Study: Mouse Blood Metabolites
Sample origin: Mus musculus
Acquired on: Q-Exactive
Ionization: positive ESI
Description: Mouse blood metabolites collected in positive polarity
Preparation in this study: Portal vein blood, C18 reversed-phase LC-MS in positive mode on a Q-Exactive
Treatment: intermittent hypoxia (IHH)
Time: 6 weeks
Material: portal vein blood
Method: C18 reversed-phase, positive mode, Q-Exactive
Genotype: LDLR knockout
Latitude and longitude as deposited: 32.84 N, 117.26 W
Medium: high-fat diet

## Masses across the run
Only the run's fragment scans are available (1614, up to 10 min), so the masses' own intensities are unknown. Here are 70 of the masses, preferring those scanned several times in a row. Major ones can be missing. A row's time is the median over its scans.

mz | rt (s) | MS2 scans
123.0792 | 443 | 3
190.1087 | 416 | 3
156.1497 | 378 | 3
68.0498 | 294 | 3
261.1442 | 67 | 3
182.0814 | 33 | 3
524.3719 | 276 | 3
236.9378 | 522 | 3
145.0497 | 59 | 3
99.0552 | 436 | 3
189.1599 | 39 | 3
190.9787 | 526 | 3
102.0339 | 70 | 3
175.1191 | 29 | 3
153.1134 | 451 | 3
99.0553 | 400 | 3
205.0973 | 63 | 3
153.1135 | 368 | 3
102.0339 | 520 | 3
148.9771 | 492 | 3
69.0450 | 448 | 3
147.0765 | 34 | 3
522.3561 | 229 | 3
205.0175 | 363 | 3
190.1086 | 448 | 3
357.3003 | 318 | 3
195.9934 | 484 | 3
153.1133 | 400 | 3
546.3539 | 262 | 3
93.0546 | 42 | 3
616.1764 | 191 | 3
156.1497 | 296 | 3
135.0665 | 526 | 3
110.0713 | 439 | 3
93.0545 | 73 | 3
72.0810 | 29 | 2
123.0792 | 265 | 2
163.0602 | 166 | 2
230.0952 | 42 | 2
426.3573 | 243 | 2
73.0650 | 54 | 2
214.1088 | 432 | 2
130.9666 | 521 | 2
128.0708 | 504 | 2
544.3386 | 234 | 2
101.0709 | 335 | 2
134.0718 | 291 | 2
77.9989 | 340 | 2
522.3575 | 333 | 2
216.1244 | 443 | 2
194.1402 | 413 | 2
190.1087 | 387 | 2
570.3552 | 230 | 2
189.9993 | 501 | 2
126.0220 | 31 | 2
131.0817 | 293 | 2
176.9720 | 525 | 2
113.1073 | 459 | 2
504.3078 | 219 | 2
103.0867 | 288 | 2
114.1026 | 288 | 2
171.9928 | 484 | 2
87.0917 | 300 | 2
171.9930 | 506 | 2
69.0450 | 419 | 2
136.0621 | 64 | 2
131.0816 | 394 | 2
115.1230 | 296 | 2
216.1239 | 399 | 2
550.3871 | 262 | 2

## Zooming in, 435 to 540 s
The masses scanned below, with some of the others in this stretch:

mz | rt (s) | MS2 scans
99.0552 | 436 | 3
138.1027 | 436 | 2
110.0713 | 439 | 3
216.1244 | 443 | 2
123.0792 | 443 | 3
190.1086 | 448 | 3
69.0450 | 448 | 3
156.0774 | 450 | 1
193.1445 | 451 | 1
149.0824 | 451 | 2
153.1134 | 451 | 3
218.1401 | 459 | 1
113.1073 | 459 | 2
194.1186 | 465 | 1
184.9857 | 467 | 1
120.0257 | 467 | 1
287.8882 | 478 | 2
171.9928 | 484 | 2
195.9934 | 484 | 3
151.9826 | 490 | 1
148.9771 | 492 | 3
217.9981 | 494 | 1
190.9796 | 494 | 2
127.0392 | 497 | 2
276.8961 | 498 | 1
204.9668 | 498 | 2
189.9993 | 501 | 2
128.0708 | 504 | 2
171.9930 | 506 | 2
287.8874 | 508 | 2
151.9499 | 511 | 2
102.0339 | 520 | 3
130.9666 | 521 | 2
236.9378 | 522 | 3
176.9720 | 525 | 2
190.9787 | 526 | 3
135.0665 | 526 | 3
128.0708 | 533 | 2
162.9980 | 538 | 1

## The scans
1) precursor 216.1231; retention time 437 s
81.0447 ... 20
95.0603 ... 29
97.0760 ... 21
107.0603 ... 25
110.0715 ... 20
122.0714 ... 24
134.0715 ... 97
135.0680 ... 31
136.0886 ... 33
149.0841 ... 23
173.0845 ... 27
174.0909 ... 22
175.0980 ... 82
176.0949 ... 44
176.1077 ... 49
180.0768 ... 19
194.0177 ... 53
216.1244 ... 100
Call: Ion formula probably C11H14N5+. A better scan would help confirm this. Confidence 0.83.
Assigned peaks:
m/z 81.0447 C4H5N2+ (loss of C7H9N3)
m/z 95.0603 C5H7N2+ (loss of C6H7N3)
m/z 97.0760 C5H9N2+ (loss of C6H5N3)
m/z 107.0603 C6H7N2+ (loss of C5H7N3)
m/z 110.0715 C5H8N3+ (loss of C6H6N2)
m/z 122.0714 C6H8N3+ (loss of C5H6N2)
m/z 134.0715 C7H8N3+ (loss of C4H6N2)
m/z 174.0909 C9H10N4+•
m/z 175.0980 C9H11N4+ (loss of C2H3N)
m/z 216.1244 C11H14N5+ precursor

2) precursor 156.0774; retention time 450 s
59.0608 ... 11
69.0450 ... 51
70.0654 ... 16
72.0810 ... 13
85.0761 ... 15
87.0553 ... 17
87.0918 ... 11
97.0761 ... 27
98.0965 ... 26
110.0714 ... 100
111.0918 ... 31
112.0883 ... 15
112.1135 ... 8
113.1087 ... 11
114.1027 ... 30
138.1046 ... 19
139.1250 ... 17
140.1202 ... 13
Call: [M+H]+ of C6H9N3O2; best candidate, uncertain: histidine, NC(Cc1c[nH]cn1)C(=O)O. Confidence 0.63.
Assigned peaks:
m/z 59.0608 C2H7N2+ (loss of C4H3NO2)
m/z 69.0450 C3H5N2+ (loss of C3H5NO2)
m/z 70.0654 C4H8N+ (loss of C2H2N2O2)
m/z 72.0810 C4H10N+ (loss of C2N2O2)
m/z 85.0761 C4H9N2+ (loss of C2HNO2)
m/z 87.0553 C3H7N2O+ (loss of C3H3NO)
m/z 97.0761 C5H9N2+ (loss of CHNO2)
m/z 110.0714 C5H8N3+ (loss of CH2O2)
Candidates for C6H9N3O2 [M+H]+, with the chance of each:
histidine, NC(Cc1c[nH]cn1)C(=O)O (63%)
other (37%)

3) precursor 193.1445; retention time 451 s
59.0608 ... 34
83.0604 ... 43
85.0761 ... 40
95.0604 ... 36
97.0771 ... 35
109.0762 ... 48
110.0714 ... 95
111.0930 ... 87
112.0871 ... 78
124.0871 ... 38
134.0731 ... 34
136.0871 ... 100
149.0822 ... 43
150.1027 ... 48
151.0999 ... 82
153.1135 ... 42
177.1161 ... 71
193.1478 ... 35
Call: Ion formula probably C10H17N4+. This spectrum alone may not be enough to confirm it. Confidence 0.54.
Assigned peaks:
m/z 59.0608 C2H7N2+ (loss of C8H10N2)
m/z 83.0604 C4H7N2+ (loss of C6H10N2)
m/z 85.0761 C4H9N2+ (loss of C6H8N2)
m/z 95.0604 C5H7N2+ (loss of C5H10N2)
m/z 97.0771 C5H9N2+ (loss of C5H8N2)
m/z 109.0762 C6H9N2+ (loss of C4H8N2)
m/z 110.0714 C5H8N3+ (loss of C5H9N)
m/z 112.0871 C5H10N3+ (loss of C5H7N)
m/z 124.0871 C6H10N3+ (loss of C4H7N)
m/z 136.0871 C7H10N3+ (loss of C3H7N)
m/z 149.0822 C7H9N4+ (loss of C3H8)
m/z 150.1027 C8H12N3+ (loss of C2H5N)
m/z 153.1135 C7H13N4+ (loss of C3H4)

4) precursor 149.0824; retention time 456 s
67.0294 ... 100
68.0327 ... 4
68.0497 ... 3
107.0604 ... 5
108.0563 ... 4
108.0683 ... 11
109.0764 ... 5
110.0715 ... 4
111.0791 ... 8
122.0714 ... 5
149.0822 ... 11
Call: Ion C7H9N4+, likely [M+H]+ of C7H8N4; structure open. Confidence 0.80.
Assigned peaks:
m/z 67.0294 C3H3N2+ (loss of C4H6N2)
m/z 107.0604 C6H7N2+ (loss of CH2N2)
m/z 108.0683 C6H8N2+•
m/z 109.0764 C6H9N2+ (loss of CN2)
m/z 110.0715 C5H8N3+ (loss of C2HN)
m/z 122.0714 C6H8N3+ (loss of HCN)
m/z 149.0822 C7H9N4+ precursor
Candidates for C7H8N4 [M+H]+, with the chance of each:
(2,6-dimethylpyrimidin-4-yl)cyanamide, Cc1cc(NC#N)nc(C)n1 (22%)
(4,6-Dimethylpyrimidin-2-yl)cyanamide, Cc1cc(C)nc(NC#N)n1 (14%)
5,7-dimethyl-[1,2,4]triazolo[1,5-a]pyrimidine, Cc1cc(C)n2ncnc2n1 (10%)
other (54%)

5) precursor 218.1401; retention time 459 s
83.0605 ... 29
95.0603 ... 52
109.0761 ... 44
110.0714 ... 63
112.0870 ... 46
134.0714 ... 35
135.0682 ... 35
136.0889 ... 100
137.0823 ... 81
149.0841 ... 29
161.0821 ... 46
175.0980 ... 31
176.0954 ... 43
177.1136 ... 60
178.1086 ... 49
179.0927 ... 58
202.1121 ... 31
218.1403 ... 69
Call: Ion formula probably C10H20NO4+. A better scan would help confirm this.

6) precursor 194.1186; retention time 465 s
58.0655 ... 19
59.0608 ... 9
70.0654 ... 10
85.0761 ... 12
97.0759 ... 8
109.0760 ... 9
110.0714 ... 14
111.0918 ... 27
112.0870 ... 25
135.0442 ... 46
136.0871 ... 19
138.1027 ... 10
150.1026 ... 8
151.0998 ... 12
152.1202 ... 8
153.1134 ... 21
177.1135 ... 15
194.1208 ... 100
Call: Precursor loses C3H9N to 135.0442. By mass alone: 85.0761 C4H9N2+, 70.0654 C4H8N+, 59.0608 C2H7N2+, 58.0655 C3H8N+. Commonly read as 70.0654 (proline immonium), though other structures fit.

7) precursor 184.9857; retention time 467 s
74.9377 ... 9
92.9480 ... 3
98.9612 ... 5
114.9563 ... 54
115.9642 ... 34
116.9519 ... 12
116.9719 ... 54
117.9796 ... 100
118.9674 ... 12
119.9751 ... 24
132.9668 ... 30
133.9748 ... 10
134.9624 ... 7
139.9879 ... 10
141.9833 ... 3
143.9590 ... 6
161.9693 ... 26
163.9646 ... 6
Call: Reads as inorganic or metal-containing ion. Confidence 0.80.

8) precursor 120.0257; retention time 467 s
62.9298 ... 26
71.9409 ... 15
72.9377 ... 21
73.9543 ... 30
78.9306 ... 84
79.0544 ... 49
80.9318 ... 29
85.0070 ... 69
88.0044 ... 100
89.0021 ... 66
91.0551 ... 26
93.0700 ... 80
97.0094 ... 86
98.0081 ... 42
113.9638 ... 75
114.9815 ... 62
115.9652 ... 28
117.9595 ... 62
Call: Not annotated.

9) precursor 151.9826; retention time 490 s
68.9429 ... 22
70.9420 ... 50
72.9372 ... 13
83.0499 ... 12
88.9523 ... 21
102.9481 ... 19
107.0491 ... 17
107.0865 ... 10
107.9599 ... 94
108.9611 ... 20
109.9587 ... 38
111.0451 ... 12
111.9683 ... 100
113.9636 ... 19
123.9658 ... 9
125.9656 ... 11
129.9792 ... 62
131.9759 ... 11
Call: Reads as inorganic or metal-containing ion. Confidence 0.80.

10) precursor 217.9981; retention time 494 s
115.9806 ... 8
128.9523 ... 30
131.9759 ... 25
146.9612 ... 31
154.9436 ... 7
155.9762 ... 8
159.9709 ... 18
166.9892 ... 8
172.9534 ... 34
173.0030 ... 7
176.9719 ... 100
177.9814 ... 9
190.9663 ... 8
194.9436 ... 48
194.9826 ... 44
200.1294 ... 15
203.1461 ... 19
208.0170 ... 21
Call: Reads as inorganic or metal-containing ion. Confidence 0.80.

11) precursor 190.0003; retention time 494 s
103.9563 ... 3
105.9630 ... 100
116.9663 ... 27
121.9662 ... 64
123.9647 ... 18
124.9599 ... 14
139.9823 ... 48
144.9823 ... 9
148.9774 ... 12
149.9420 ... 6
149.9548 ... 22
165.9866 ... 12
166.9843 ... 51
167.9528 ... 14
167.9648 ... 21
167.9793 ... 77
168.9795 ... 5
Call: Reads as inorganic or metal-containing ion. Confidence 0.80.

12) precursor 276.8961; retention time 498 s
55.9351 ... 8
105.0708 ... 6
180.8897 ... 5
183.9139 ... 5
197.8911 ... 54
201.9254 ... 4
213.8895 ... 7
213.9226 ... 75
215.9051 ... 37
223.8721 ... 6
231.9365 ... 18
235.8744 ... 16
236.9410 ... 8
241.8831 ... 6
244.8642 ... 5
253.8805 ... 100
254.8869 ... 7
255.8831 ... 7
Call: Reads as inorganic or metal-containing ion. Confidence 0.80.

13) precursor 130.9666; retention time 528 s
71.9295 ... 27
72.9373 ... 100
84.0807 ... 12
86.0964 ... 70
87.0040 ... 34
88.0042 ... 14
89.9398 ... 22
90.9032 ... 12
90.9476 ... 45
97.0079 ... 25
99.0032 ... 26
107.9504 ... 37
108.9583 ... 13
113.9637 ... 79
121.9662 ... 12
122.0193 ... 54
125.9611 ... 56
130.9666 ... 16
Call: Reads as iron adduct ion (FeC2H5NO2+). Confidence 0.97.

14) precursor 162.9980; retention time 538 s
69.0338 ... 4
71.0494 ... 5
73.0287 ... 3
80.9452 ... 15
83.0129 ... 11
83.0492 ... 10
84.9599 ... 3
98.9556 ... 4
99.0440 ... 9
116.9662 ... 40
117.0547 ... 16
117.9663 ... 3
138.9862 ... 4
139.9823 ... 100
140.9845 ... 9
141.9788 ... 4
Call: Reads as inorganic or metal-containing ion. A better scan would help confirm this. Confidence 0.78.

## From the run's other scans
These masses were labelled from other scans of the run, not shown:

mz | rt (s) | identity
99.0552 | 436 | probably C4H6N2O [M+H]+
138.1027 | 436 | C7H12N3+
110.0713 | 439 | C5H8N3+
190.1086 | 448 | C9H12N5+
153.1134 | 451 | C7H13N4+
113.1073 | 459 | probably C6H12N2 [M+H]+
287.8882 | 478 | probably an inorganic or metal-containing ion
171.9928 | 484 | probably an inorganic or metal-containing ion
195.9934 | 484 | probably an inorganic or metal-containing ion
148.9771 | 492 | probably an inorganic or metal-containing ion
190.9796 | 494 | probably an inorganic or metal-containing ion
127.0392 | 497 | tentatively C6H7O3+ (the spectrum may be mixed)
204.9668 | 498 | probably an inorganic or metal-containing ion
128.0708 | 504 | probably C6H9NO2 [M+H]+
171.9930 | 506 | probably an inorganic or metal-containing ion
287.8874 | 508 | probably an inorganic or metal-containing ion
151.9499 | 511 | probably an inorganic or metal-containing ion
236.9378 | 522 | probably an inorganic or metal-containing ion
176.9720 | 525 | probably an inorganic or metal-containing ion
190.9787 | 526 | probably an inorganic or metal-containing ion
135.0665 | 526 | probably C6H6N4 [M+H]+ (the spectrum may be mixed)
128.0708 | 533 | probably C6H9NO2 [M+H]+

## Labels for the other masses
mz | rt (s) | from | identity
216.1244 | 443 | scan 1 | tentatively C11H14N5+
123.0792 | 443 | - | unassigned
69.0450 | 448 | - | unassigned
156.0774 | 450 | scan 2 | tentatively histidine, C6H9N3O2 [M+H]+
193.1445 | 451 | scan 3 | tentatively C10H17N4+
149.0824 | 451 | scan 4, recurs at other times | probably C7H8N4 [M+H]+ (perhaps background, or a peak's tail)
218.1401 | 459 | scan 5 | tentatively C10H20NO4+
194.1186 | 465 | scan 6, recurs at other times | unassigned (perhaps background, or a peak's tail)
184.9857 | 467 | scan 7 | probably an inorganic or metal-containing ion
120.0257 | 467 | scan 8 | unassigned
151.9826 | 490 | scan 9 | probably an inorganic or metal-containing ion
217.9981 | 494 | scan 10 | probably an inorganic or metal-containing ion
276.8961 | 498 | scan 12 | probably an inorganic or metal-containing ion
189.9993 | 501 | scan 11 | probably an inorganic or metal-containing ion
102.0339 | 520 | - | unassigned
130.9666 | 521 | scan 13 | probably an iron adduct ion
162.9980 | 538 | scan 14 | probably an inorganic or metal-containing ion